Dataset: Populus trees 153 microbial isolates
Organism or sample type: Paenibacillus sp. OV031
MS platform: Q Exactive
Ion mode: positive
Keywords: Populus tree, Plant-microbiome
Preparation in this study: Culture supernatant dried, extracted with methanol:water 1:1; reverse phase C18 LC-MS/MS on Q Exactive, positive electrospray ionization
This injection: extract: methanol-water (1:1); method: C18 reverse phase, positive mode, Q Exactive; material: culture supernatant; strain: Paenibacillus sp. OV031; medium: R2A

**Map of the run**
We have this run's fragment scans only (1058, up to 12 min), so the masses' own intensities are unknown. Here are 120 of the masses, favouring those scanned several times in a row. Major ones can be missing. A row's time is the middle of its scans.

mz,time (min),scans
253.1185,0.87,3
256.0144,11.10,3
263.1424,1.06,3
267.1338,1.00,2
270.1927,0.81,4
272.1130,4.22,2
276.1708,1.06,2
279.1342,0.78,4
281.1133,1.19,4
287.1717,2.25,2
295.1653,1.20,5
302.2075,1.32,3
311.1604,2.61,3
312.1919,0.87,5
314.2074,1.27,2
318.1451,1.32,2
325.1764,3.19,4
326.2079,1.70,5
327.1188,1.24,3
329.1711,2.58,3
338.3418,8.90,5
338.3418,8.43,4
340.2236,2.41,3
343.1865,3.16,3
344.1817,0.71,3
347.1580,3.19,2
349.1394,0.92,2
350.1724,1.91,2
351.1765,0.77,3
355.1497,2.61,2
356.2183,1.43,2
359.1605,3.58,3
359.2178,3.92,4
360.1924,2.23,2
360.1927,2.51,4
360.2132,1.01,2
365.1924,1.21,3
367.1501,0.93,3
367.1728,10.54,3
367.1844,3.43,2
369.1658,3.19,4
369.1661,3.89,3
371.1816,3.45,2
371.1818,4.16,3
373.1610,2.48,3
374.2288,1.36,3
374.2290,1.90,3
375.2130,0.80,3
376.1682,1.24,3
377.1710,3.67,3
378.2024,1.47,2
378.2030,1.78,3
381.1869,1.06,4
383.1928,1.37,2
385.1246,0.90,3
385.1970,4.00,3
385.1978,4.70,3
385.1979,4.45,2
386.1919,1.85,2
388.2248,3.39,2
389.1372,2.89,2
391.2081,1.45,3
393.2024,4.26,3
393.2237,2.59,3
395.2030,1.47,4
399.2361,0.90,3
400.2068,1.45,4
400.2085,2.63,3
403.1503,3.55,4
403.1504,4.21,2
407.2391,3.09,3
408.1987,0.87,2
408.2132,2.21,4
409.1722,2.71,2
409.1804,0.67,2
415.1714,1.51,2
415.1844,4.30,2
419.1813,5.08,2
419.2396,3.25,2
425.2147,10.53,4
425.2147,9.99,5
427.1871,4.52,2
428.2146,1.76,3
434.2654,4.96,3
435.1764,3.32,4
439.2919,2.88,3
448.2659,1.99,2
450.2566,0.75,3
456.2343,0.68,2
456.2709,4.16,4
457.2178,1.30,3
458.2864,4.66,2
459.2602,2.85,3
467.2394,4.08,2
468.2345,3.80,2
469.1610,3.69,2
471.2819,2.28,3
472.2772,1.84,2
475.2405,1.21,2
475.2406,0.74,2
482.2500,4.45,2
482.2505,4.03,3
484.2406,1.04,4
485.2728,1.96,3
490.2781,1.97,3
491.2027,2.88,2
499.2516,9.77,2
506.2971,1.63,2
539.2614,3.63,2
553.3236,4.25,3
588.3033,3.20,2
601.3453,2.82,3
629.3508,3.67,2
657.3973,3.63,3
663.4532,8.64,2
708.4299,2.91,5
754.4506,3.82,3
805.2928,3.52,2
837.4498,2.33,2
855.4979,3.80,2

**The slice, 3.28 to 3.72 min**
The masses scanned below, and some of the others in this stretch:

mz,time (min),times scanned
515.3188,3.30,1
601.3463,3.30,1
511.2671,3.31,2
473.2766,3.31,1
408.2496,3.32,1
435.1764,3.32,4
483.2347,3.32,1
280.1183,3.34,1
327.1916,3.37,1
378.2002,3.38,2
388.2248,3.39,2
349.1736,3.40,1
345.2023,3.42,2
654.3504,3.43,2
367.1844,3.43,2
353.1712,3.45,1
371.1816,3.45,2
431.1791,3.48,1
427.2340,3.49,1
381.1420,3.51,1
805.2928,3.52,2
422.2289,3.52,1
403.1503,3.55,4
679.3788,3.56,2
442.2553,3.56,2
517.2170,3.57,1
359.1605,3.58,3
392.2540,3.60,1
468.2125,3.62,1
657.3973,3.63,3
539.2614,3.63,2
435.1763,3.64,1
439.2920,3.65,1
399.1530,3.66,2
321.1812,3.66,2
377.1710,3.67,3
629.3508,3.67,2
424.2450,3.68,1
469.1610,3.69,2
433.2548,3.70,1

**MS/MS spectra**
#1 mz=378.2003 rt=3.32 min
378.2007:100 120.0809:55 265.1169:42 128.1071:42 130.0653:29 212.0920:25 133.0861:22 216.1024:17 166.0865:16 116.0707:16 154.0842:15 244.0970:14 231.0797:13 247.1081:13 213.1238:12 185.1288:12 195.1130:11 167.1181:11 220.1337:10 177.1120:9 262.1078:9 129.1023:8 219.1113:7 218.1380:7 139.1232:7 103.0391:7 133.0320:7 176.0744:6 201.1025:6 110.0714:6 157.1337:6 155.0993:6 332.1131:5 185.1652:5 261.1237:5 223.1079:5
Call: Likely formula C17H29N3O5 ([M+Na]+, ion C17H29N3NaO5+). This scan alone may not settle the call. Estimated probability 0.79.
Assigned peaks: m/z 103.0391 C4H7O3+ | m/z 110.0714 C5H8N3+ | m/z 116.0707 C5H10NO2+ | m/z 128.1071 C7H14NO+ | m/z 130.0653 C9H8N+ | m/z 139.1232 C8H15N2+ | m/z 154.0842 C6H13NNaO2+ | m/z 157.1337 C8H17N2O+ | m/z 166.0865 C9H12NO2+ | m/z 167.1181 C9H15N2O+ | m/z 185.1288 C9H17N2O2+ (loss of C8H12NNaO3) | m/z 185.1652 C10H21N2O+ (loss of C7H8NNaO4) | m/z 195.1130 C10H15N2O2+ (loss of C7H14NNaO3) | m/z 201.1025 C12H13N2O+ | m/z 212.0920 C10H14NO4+ (loss of C7H15N2NaO) | m/z 213.1238 C10H17N2O3+ (loss of C7H12NNaO2) | m/z 218.1380 C10H20NO4+ (loss of C7H9N2NaO) | m/z 219.1113 C10H16N2NaO2+ (loss of C7H13NO3) | m/z 220.1337 C13H18NO2+ (loss of C4H11N2NaO3) | m/z 223.1079 C11H15N2O3+ (loss of C6H14NNaO2) | m/z 244.0970 C14H14NO3+ | m/z 261.1237 C14H17N2O3+ | m/z 262.1078 C14H16NO4+ | m/z 265.1169 C11H18N2NaO4+ (loss of C6H11NO) | m/z 378.2007 C17H29N3NaO5+ precursor

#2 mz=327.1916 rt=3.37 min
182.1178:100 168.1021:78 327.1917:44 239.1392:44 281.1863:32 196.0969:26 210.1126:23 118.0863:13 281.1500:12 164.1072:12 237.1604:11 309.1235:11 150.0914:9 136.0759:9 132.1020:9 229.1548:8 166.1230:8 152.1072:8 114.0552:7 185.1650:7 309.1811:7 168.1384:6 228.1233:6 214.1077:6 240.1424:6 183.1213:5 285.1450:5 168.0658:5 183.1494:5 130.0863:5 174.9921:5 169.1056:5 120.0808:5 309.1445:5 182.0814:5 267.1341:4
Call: Likely formula C16H26N2O5 ([M+H]+, ion C16H27N2O5+). Estimated probability 0.96.
Assigned peaks: m/z 114.0552 C5H8NO2+ | m/z 118.0863 C5H12NO2+ | m/z 130.0863 C6H12NO2+ (loss of C10H15NO3) | m/z 132.1020 C6H14NO2+ (loss of C10H13NO3) | m/z 136.0759 C8H10NO+ (loss of C8H17NO4) | m/z 150.0914 C9H12NO+ (loss of C7H15NO4) | m/z 152.1072 C9H14NO+ (loss of C7H13NO4) | m/z 164.1072 C10H14NO+ (loss of C6H13NO4) | m/z 166.1230 C10H16NO+ (loss of C6H11NO4) | m/z 168.0658 C8H10NO3+ (loss of C8H17NO2) | m/z 168.1021 C9H14NO2+ (loss of C7H13NO3) | m/z 168.1384 C10H18NO+ (loss of C6H9NO4) | m/z 182.0814 C9H12NO3+ (loss of C7H15NO2) | m/z 182.1178 C10H16NO2+ (loss of C6H11NO3) | m/z 183.1494 C10H19N2O+ (loss of C6H8O4) | m/z 185.1650 C10H21N2O+ (loss of C6H6O4) | m/z 196.0969 C10H14NO3+ (loss of C6H13NO2) | m/z 210.1126 C11H16NO3+ (loss of C5H11NO2) | m/z 214.1077 C10H16NO4+ (loss of C6H11NO) | m/z 228.1233 C11H18NO4+ (loss of C5H9NO) | m/z 229.1548 C11H21N2O3+ (loss of C5H6O2) | m/z 237.1604 C13H21N2O2+ (loss of C3H6O3) | m/z 239.1392 C12H19N2O3+ (loss of C4H8O2) | m/z 267.1341 C13H19N2O4+ (loss of C3H8O) | m/z 281.1500 C14H21N2O4+ (loss of C2H6O) | m/z 281.1863 C15H25N2O3+ (loss of CH2O2) | m/z 285.1450 C13H21N2O5+ (loss of C3H6) | m/z 309.1811 C16H25N2O4+ (loss of H2O) | m/z 327.1917 C16H27N2O5+ precursor

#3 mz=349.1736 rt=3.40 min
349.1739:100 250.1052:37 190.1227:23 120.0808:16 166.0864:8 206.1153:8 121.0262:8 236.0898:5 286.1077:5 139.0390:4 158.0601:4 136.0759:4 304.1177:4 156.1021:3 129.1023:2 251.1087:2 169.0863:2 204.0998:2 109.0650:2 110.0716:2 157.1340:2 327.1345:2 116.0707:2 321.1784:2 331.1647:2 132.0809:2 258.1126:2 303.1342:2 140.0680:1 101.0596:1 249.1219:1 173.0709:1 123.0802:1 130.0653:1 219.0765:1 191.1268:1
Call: Comes out with scan 2, and together they fit one molecule, C16H26N2O5, as [M+H]+ there and [M+Na]+ here. So this ion is probably C16H26N2NaO5+.
Assigned peaks: m/z 109.0650 C7H9O+ | m/z 116.0707 C5H10NO2+ | m/z 121.0262 C5H6NaO2+ | m/z 132.0809 C9H10N+ | m/z 136.0759 C8H10NO+ | m/z 139.0390 C7H7O3+ | m/z 156.1021 C8H14NO2+ (loss of C8H12NNaO3) | m/z 157.1340 C8H17N2O+ (loss of C8H9NaO4) | m/z 158.0601 C10H8NO+ | m/z 166.0864 C9H12NO2+ (loss of C7H14NNaO3) | m/z 169.0863 C9H13O3+ (loss of C7H13N2NaO2) | m/z 190.1227 C12H16NO+ (loss of C4H10NNaO4) | m/z 204.0998 C10H15NNaO2+ (loss of C6H11NO3) | m/z 206.1153 C10H17NNaO2+ (loss of C6H9NO3) | m/z 236.0898 C10H15NNaO4+ (loss of C6H11NO) | m/z 250.1052 C11H17NNaO4+ (loss of C5H9NO) | m/z 258.1126 C15H16NO3+ | m/z 321.1784 C15H26N2NaO4+ (loss of CO) | m/z 349.1739 C16H26N2NaO5+ precursor

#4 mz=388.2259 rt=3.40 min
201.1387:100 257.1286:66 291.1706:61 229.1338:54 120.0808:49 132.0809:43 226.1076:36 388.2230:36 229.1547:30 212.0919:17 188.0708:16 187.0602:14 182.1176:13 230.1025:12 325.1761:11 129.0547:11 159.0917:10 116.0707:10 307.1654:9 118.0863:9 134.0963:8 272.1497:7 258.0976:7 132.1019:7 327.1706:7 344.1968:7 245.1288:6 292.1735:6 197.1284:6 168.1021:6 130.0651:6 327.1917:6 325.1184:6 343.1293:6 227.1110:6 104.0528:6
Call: Small ions: 159.0917 C10H11N2+, 134.0963 C9H12N+, 132.1019 C6H14NO2+, 132.0809 C9H10N+, 130.0651 C9H8N+, 129.0547 C6H9O3+, 118.0863 C5H12NO2+, 116.0707 C5H10NO2+. No confident formula. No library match.

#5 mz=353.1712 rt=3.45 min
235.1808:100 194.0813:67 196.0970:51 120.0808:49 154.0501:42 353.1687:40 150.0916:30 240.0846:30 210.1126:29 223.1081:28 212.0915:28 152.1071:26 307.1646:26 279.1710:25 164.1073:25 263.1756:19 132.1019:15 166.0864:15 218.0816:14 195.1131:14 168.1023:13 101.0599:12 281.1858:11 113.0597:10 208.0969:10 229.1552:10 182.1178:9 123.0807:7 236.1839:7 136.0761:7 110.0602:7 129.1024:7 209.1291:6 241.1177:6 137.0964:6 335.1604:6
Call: Best ion formula, uncertain: C17H25N2O6+. Estimated probability 0.71.
Assigned peaks: m/z 101.0599 C5H9O2+ | m/z 110.0602 C6H8NO+ | m/z 113.0597 C6H9O2+ | m/z 123.0807 C8H11O+ | m/z 132.1019 C6H14NO2+ | m/z 136.0761 C8H10NO+ | m/z 137.0964 C9H13O+ | m/z 150.0916 C9H12NO+ | m/z 152.1071 C9H14NO+ | m/z 154.0501 C7H8NO3+ (loss of C10H17NO3) | m/z 164.1073 C10H14NO+ (loss of C7H11NO5) | m/z 166.0864 C9H12NO2+ (loss of C8H13NO4) | m/z 168.1023 C9H14NO2+ (loss of C8H11NO4) | m/z 182.1178 C10H16NO2+ (loss of C7H9NO4) | m/z 194.0813 C10H12NO3+ (loss of C7H13NO3) | m/z 195.1131 C10H15N2O2+ (loss of C7H10O4) | m/z 196.0970 C10H14NO3+ (loss of C7H11NO3) | m/z 208.0969 C11H14NO3+ (loss of C6H11NO3) | m/z 209.1291 C11H17N2O2+ (loss of C6H8O4) | m/z 210.1126 C11H16NO3+ (loss of C6H9NO3) | m/z 212.0915 C10H14NO4+ (loss of C7H11NO2) | m/z 218.0816 C12H12NO3+ (loss of C5H13NO3) | m/z 223.1081 C11H15N2O3+ (loss of C6H10O3) | m/z 229.1552 C11H21N2O3+ (loss of C6H4O3) | m/z 235.1808 C14H23N2O+ (loss of C3H2O5) | m/z 241.1177 C11H17N2O4+ (loss of C6H8O2) | m/z 263.1756 C15H23N2O2+ (loss of C2H2O4) | m/z 279.1710 C15H23N2O3+ (loss of C2H2O3) | m/z 281.1858 C15H25N2O3+ (loss of C2O3) | m/z 307.1646 C16H23N2O4+ (loss of CH2O2) | m/z 335.1604 C17H23N2O5+ (loss of H2O) | m/z 353.1687 C17H25N2O6+ precursor

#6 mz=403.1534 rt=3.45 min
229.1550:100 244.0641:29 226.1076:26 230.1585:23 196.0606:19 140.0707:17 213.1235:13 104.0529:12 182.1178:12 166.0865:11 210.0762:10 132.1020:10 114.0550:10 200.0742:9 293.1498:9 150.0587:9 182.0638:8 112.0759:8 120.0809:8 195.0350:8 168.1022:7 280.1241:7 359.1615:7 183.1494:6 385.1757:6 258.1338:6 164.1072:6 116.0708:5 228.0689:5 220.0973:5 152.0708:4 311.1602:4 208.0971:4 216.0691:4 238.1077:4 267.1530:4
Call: Best ion formula, uncertain: C17H27N2O7S+. Estimated probability 0.53.
Assigned peaks: m/z 104.0529 C4H10NS+ | m/z 112.0759 C6H10NO+ | m/z 114.0550 C5H8NO2+ | m/z 116.0708 C5H10NO2+ | m/z 132.1020 C6H14NO2+ | m/z 140.0707 C7H10NO2+ | m/z 150.0587 C5H12NO2S+ | m/z 152.0708 C8H10NO2+ | m/z 164.1072 C10H14NO+ | m/z 166.0865 C9H12NO2+ | m/z 168.1022 C9H14NO2+ | m/z 182.0638 C9H12NOS+ | m/z 182.1178 C10H16NO2+ | m/z 183.1494 C10H19N2O+ | m/z 196.0606 C9H10NO4+ | m/z 200.0742 C9H14NO2S+ | m/z 210.0762 C10H12NO4+ (loss of C7H15NO3S) | m/z 213.1235 C10H17N2O3+ (loss of C7H10O4S) | m/z 220.0973 C12H14NO3+ (loss of C5H13NO4S) | m/z 226.1076 C11H16NO4+ (loss of C6H11NO3S) | m/z 228.0689 C10H14NO3S+ (loss of C7H13NO4) | m/z 229.1550 C11H21N2O3+ (loss of C6H6O4S) | m/z 244.0641 C10H14NO4S+ (loss of C7H13NO3) | m/z 258.1338 C12H20NO5+ (loss of C5H7NO2S) | m/z 293.1498 C15H21N2O4+ (loss of C2H6O3S) | m/z 311.1602 C15H23N2O5+ (loss of C2H4O2S)

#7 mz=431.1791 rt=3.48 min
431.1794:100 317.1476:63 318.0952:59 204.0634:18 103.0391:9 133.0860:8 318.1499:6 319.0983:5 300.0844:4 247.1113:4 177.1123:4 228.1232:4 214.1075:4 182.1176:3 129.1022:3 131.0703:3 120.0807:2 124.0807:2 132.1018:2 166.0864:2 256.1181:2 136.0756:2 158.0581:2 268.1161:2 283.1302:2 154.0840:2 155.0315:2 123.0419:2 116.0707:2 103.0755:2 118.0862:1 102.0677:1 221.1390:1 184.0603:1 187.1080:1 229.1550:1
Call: Likely formula C20H28N2O7 ([M+Na]+, ion C20H28N2NaO7+). Estimated probability 0.92. Class: Carboxylic acids and derivatives. Another ion of the same compound would help confirm this.
Assigned peaks: m/z 103.0391 C4H7O3+ | m/z 131.0703 C6H11O3+ | m/z 133.0860 C6H13O3+ | m/z 177.1123 C8H17O4+ | m/z 182.1176 C10H16NO2+ | m/z 204.0634 C9H11NNaO3+ | m/z 214.1075 C10H16NO4+ | m/z 228.1232 C11H18NO4+ | m/z 247.1113 C18H15O+ | m/z 300.0844 C14H15NNaO5+ (loss of C6H13NO2) | m/z 317.1476 C15H22N2NaO4+ (loss of C5H6O3) | m/z 318.0952 C14H17NNaO6+ (loss of C6H11NO) | m/z 431.1794 C20H28N2NaO7+ precursor

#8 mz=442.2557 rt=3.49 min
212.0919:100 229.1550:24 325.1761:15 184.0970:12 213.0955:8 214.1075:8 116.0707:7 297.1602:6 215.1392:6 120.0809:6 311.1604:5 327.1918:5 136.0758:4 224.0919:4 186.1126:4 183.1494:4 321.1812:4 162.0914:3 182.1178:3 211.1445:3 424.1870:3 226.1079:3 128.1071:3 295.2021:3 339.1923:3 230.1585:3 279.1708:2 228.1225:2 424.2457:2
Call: Likely formula C21H35N3O7 ([M+H]+, ion C21H36N3O7+). Estimated probability 0.87.
Assigned peaks: m/z 116.0707 C5H10NO2+ | m/z 136.0758 C8H10NO+ | m/z 184.0970 C9H14NO3+ | m/z 212.0919 C10H14NO4+ | m/z 214.1075 C10H16NO4+ | m/z 215.1392 C10H19N2O3+ | m/z 224.0919 C11H14NO4+ | m/z 229.1550 C11H21N2O3+ | m/z 297.1602 C18H21N2O2+ | m/z 311.1604 C15H23N2O5+ (loss of C6H13NO2) | m/z 325.1761 C16H25N2O5+ (loss of C5H11NO2) | m/z 327.1918 C16H27N2O5+ (loss of C5H9NO2)

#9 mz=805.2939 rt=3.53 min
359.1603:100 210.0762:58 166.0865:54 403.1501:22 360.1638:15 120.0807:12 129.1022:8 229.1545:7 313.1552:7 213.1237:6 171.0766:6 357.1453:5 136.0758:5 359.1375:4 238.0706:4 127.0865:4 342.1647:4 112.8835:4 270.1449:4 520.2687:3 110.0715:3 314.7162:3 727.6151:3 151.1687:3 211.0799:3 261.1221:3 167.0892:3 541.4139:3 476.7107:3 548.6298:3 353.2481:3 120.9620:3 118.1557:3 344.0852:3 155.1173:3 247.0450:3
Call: Small ions: 171.0766 C7H11N2O3+, 136.0758 C8H10NO+. No confident formula. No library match.

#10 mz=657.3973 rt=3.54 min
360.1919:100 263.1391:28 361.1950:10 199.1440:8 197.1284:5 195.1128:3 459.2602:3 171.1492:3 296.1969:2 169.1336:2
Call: [M+H]+ of C34H52N6O7; probably CC(C)C(N)C(=O)NC(C(=O)NC(C(=O)N1CCCC1C(=O)N1CCCC1C(=O)NC(Cc1ccccc1)C(=O)O)C(C)C)C(C)C or a near isomer. Estimated probability 0.72. Class: Polypeptides.
Assigned peaks: m/z 197.1284 C10H17N2O2+ | m/z 199.1440 C10H19N2O2+ | m/z 263.1391 C14H19N2O3+ | m/z 360.1919 C19H26N3O4+

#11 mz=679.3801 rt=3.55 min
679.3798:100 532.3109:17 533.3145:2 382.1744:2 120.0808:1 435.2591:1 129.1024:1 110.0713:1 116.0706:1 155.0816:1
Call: Appears at about the same time as scan 10, and together they fit one molecule, C34H52N6O7, as [M+H]+ there and [M+Na]+ here. That would make the ion C34H52N6NaO7+.
Assigned peaks: m/z 382.1744 C19H25N3NaO4+ | m/z 532.3109 C25H43N5NaO6+ (loss of C9H9NO) | m/z 679.3798 C34H52N6NaO7+ precursor
Ranked candidates for C34H52N6O7 [M+Na]+: 17% CC(C)C(N)C(=O)NC(C(=O)NC(C(=O)N1CCCC1C(=O)N1CCCC1C(=O)NC(Cc1ccccc1)C(=O)O)C(C)C)C(C)C | 83% not listed

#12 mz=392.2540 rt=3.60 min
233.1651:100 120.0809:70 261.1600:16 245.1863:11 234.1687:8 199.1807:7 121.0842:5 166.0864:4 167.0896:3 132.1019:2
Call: [M+H]+ of C21H33N3O4; a weak lead is Phe-Leu-Leu, CC(C)CC(NC(=O)C(CC(C)C)NC(=O)C(N)Cc1ccccc1)C(=O)O or something close to it. Estimated probability 0.53. Class: Polypeptides.
Assigned peaks: m/z 166.0864 C9H12NO2+ | m/z 199.1807 C11H23N2O+ (loss of C10H11NO3) | m/z 233.1651 C14H21N2O+ (loss of C7H13NO3) | m/z 245.1863 C12H25N2O3+ (loss of C9H9NO) | m/z 261.1600 C15H21N2O2+ (loss of C6H13NO2)
Ranked candidates for C21H33N3O4 [M+H]+: 34% Phe-Leu-Leu, CC(C)CC(NC(=O)C(CC(C)C)NC(=O)C(N)Cc1ccccc1)C(=O)O | 14% Phe-Leu-Ile, CCC(C)C(NC(=O)C(CC(C)C)NC(=O)C(N)Cc1ccccc1)C(=O)O | 8% Phe-Ile-Leu, CCC(C)C(NC(=O)C(N)Cc1ccccc1)C(=O)NC(CC(C)C)C(=O)O | 5% Phe-Ile-Ile, CCC(C)C(NC(=O)C(NC(=O)C(N)Cc1ccccc1)C(C)CC)C(=O)O | 39% not listed

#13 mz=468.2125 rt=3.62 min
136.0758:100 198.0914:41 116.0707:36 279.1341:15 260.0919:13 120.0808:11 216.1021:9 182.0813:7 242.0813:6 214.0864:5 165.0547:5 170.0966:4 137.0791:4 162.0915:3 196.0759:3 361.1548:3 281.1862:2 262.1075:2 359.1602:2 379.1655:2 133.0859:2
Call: Best ion formula, uncertain: C25H30N3O6+. Estimated probability 0.58.
Assigned peaks: m/z 116.0707 C5H10NO2+ | m/z 136.0758 C8H10NO+ | m/z 165.0547 C9H9O3+ | m/z 170.0966 C12H12N+ | m/z 182.0813 C9H12NO3+ | m/z 198.0914 C13H12NO+ | m/z 214.0864 C13H12NO2+ | m/z 216.1021 C13H14NO2+ | m/z 242.0813 C14H12NO3+ | m/z 260.0919 C14H14NO4+ | m/z 279.1341 C14H19N2O4+ (loss of C11H11NO2)

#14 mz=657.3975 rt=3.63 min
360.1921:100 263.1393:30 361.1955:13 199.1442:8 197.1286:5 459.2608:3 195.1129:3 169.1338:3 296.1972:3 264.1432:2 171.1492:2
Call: [M+H]+ of C34H52N6O7; probably CC(C)C(N)C(=O)NC(C(=O)NC(C(=O)N1CCCC1C(=O)N1CCCC1C(=O)NC(Cc1ccccc1)C(=O)O)C(C)C)C(C)C or a near isomer. Estimated probability 0.72. Class: Polypeptides.
Assigned peaks: m/z 197.1286 C10H17N2O2+ | m/z 199.1442 C10H19N2O2+ | m/z 263.1393 C14H19N2O3+ | m/z 360.1921 C19H26N3O4+

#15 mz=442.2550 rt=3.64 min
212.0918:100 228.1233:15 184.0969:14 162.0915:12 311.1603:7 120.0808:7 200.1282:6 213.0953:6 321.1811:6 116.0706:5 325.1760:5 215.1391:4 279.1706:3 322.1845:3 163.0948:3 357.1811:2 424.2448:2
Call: Likely formula C21H35N3O7 ([M+H]+, ion C21H36N3O7+). Estimated probability 0.93. Class: Carboxylic acids and derivatives.
Assigned peaks: m/z 116.0706 C5H10NO2+ | m/z 162.0915 C10H12NO+ | m/z 184.0969 C9H14NO3+ | m/z 200.1282 C10H18NO3+ | m/z 212.0918 C10H14NO4+ | m/z 228.1233 C11H18NO4+ | m/z 311.1603 C15H23N2O5+ (loss of C6H13NO2) | m/z 321.1811 C17H25N2O4+ (loss of C4H11NO3) | m/z 325.1760 C16H25N2O5+ (loss of C5H11NO2)

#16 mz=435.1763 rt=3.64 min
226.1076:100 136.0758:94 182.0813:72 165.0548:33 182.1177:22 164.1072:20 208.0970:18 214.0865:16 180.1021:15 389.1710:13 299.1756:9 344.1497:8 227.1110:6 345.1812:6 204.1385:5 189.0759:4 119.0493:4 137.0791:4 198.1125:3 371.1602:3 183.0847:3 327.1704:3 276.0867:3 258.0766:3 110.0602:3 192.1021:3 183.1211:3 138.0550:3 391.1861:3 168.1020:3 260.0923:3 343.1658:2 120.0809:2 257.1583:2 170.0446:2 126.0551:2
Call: Likely formula C21H26N2O8 ([M+H]+, ion C21H27N2O8+). Estimated probability 0.91. Class: Carboxylic acids and derivatives.
Assigned peaks: m/z 119.0493 C8H7O+ | m/z 136.0758 C8H10NO+ | m/z 164.1072 C10H14NO+ | m/z 165.0548 C9H9O3+ | m/z 180.1021 C10H14NO2+ | m/z 182.0813 C9H12NO3+ | m/z 182.1177 C10H16NO2+ | m/z 189.0759 C8H13O5+ | m/z 204.1385 C13H18NO+ | m/z 208.0970 C11H14NO3+ | m/z 214.0865 C13H12NO2+ | m/z 226.1076 C11H16NO4+ | m/z 299.1756 C18H23N2O2+ (loss of C3H4O6) | m/z 344.1497 C19H22NO5+ (loss of C2H5NO3) | m/z 345.1812 C19H25N2O4+ (loss of C2H2O4) | m/z 389.1710 C20H25N2O6+ (loss of CH2O2)

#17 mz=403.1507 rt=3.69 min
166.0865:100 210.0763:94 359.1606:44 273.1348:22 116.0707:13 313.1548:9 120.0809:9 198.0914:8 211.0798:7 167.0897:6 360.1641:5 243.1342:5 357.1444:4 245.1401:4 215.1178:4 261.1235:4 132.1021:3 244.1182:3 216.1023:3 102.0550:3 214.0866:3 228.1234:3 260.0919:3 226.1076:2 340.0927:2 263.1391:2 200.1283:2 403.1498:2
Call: Likely formula C20H22N2O7 ([M+H]+, ion C20H23N2O7+). Estimated probability 0.86. Class: Carboxylic acids and derivatives.
Assigned peaks: m/z 116.0707 C5H10NO2+ | m/z 166.0865 C9H12NO2+ | m/z 198.0914 C13H12NO+ | m/z 210.0763 C10H12NO4+ (loss of C10H11NO3) | m/z 313.1548 C18H21N2O3+ (loss of C2H2O4) | m/z 357.1444 C19H21N2O5+ (loss of CH2O2) | m/z 359.1606 C19H23N2O5+ (loss of CO2) | m/z 403.1498 C20H23N2O7+ precursor

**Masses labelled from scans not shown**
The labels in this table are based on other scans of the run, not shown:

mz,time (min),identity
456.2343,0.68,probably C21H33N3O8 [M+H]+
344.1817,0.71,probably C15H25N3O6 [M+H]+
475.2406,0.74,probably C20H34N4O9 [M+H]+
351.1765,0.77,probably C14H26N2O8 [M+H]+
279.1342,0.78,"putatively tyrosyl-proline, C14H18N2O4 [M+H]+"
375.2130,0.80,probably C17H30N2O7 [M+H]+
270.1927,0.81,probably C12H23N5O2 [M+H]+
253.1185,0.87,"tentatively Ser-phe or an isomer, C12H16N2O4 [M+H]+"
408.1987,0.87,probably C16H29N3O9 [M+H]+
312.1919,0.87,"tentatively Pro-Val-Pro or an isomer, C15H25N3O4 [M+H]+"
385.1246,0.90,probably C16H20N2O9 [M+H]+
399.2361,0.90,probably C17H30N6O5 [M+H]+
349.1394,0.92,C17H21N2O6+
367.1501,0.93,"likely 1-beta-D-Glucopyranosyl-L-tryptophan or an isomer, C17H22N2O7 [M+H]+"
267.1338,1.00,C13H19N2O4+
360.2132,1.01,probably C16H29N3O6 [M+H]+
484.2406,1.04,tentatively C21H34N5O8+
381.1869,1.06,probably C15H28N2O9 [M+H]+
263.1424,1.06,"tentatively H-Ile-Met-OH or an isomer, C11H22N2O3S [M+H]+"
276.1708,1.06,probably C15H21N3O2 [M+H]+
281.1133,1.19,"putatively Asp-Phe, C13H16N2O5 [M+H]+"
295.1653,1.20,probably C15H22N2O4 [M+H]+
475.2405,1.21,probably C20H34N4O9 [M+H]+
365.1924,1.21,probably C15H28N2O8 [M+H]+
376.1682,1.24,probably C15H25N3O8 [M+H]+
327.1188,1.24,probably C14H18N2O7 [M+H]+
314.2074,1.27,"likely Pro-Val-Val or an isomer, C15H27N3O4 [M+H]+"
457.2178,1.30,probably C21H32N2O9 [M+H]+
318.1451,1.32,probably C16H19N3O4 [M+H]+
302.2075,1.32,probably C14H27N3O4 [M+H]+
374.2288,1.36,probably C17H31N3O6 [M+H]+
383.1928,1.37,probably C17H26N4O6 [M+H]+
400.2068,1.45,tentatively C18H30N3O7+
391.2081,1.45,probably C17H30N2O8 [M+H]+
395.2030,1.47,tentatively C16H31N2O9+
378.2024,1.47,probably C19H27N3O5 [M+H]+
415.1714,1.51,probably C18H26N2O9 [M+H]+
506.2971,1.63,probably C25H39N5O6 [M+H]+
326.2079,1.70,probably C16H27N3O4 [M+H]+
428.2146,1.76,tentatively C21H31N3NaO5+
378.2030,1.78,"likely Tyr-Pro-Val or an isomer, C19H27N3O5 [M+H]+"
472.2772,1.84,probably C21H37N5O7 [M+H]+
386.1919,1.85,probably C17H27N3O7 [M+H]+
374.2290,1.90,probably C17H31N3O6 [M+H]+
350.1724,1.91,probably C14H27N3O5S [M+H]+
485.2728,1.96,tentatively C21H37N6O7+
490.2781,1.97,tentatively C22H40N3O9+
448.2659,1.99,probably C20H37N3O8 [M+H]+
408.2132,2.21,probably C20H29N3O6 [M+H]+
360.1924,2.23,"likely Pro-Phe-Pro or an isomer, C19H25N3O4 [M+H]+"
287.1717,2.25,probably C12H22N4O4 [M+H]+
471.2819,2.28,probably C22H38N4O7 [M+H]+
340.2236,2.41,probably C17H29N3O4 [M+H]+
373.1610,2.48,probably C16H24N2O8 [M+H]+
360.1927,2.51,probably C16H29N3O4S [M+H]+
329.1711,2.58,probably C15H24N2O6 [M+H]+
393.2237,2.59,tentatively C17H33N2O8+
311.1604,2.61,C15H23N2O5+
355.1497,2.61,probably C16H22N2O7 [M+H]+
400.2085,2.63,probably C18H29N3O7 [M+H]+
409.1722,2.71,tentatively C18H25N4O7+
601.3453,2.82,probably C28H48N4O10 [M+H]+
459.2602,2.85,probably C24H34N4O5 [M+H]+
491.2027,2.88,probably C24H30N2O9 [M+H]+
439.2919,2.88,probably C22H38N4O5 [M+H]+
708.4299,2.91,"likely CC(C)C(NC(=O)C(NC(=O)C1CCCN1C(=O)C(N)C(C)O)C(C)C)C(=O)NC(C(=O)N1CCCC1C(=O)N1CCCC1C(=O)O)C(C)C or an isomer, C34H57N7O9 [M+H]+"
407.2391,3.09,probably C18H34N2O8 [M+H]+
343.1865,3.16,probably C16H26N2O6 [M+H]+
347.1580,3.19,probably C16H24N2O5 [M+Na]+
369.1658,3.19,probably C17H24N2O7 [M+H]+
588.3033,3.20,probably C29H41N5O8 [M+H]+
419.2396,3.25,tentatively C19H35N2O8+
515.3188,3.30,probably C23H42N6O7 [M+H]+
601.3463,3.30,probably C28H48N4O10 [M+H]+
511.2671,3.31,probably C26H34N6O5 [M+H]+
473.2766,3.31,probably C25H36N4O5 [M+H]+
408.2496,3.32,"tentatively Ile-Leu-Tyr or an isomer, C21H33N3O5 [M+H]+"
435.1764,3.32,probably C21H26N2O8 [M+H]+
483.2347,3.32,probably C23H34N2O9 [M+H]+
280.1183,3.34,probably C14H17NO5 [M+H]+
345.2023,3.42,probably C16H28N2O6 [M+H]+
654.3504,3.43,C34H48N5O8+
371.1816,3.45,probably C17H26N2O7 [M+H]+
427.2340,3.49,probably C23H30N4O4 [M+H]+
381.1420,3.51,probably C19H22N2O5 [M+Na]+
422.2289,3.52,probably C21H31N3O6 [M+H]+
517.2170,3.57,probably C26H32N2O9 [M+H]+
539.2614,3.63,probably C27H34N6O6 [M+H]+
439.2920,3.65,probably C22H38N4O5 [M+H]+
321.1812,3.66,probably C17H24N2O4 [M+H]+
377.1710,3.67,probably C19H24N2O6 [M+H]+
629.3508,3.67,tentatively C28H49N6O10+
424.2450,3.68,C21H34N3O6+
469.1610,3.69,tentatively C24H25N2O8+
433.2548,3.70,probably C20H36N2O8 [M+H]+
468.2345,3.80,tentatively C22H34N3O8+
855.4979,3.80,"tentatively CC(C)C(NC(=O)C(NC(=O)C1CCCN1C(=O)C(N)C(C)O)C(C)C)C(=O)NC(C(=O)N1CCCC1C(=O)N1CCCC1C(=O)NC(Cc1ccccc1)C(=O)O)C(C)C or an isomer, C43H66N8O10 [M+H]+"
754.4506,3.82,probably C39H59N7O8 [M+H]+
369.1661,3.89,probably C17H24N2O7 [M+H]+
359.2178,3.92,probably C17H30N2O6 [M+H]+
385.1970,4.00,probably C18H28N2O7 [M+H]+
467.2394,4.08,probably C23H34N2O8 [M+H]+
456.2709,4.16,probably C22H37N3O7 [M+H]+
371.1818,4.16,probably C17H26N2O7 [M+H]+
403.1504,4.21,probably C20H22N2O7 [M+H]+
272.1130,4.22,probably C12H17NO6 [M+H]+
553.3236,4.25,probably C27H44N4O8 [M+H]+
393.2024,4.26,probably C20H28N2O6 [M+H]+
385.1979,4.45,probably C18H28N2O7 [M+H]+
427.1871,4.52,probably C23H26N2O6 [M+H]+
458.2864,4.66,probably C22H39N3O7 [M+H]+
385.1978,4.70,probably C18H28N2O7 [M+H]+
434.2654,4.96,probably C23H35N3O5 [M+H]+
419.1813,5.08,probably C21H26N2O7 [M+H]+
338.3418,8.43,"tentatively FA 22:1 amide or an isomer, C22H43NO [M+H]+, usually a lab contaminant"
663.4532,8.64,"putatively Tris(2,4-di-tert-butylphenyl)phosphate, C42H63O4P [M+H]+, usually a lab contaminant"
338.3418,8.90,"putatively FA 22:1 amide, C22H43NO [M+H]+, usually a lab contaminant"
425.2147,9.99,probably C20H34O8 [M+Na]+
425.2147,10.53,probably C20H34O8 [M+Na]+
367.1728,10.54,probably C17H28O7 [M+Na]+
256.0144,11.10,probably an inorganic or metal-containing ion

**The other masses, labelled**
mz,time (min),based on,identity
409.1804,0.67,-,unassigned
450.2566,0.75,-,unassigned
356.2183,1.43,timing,probably [M+H-H2O]+ of the molecule that gives 374.2288 (C17H31N3O6)
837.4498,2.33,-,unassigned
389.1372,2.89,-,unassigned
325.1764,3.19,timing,probably [M+H-H2O]+ of the molecule that gives 343.1865 (C16H26N2O6)
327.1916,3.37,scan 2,probably C16H26N2O5 [M+H]+
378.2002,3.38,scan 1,probably C17H29N3O5 [M+Na]+
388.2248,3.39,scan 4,unassigned
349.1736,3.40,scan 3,probably C16H26N2O5 [M+Na]+
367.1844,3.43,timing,probably [M+Na]+ of the molecule that gives 345.2023 (C16H28N2O6)
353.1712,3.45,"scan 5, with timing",probably [M+H-H2O]+ of the molecule that gives 371.1816 (C17H26N2O7)
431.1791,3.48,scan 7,probably C20H28N2O7 [M+Na]+
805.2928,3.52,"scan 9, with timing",probably [2M+H]+ of the molecule that gives 403.1503 (C20H22N2O7)
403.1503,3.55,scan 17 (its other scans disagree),probably C20H22N2O7 [M+H]+
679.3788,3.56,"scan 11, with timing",probably [M+Na]+ of the molecule that gives 657.3973 (C34H52N6O7)
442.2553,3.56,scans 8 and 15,probably C21H35N3O7 [M+H]+
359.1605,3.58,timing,probably [M+H-H2O]+ of the molecule that gives 377.1710 (C19H24N2O6)
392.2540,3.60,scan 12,"tentatively Phe-Leu-Leu or an isomer, C21H33N3O4 [M+H]+"
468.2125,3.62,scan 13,tentatively C25H30N3O6+
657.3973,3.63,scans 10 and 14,"likely CC(C)C(N)C(=O)NC(C(=O)NC(C(=O)N1CCCC1C(=O)N1CCCC1C(=O)NC(Cc1ccccc1)C(=O)O)C(C)C)C(C)C or an isomer, C34H52N6O7 [M+H]+"
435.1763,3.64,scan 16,probably C21H26N2O8 [M+H]+
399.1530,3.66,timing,probably [M+Na]+ of the molecule that gives 377.1710 (C19H24N2O6)
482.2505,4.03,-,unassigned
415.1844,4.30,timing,probably [M+Na]+ of the molecule that gives 393.2024 (C20H28N2O6)
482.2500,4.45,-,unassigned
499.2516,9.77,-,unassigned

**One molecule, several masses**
- At 1.36 min, 2 masses probably come from one molecule, C17H31N3O6: 374.2288 [M+H]+ and 356.2183 [M+H-H2O]+.
- At 3.16 min, 2 masses probably come from one molecule, C16H26N2O6: 343.1865 [M+H]+ and 325.1764 [M+H-H2O]+.
- At 3.42 min, 2 masses probably come from one molecule, C16H28N2O6: 345.2023 [M+H]+ and 367.1844 [M+Na]+.
- At 3.45 min, 2 masses probably come from one molecule, C17H26N2O7: 371.1816 [M+H]+ and 353.1712 [M+H-H2O]+.
- At 3.55 min, 2 masses probably come from one molecule, C20H22N2O7: 403.1503 [M+H]+ and 805.2928 [2M+H]+.
- At 3.63 min, 2 masses probably come from one molecule, likely CC(C)C(N)C(=O)NC(C(=O)NC(C(=O)N1CCCC1C(=O)N1CCCC1C(=O)NC(Cc1ccccc1)C(=O)O)C(C)C)C(C)C or an isomer (C34H52N6O7): 657.3973 [M+H]+ and 679.3788 [M+Na]+.
- At 3.67 min, 3 masses probably come from one molecule, C19H24N2O6: 377.1710 [M+H]+, 399.1530 [M+Na]+ and 359.1605 [M+H-H2O]+.
- At 4.26 min, 2 masses probably come from one molecule, C20H28N2O6: 393.2024 [M+H]+ and 415.1844 [M+Na]+.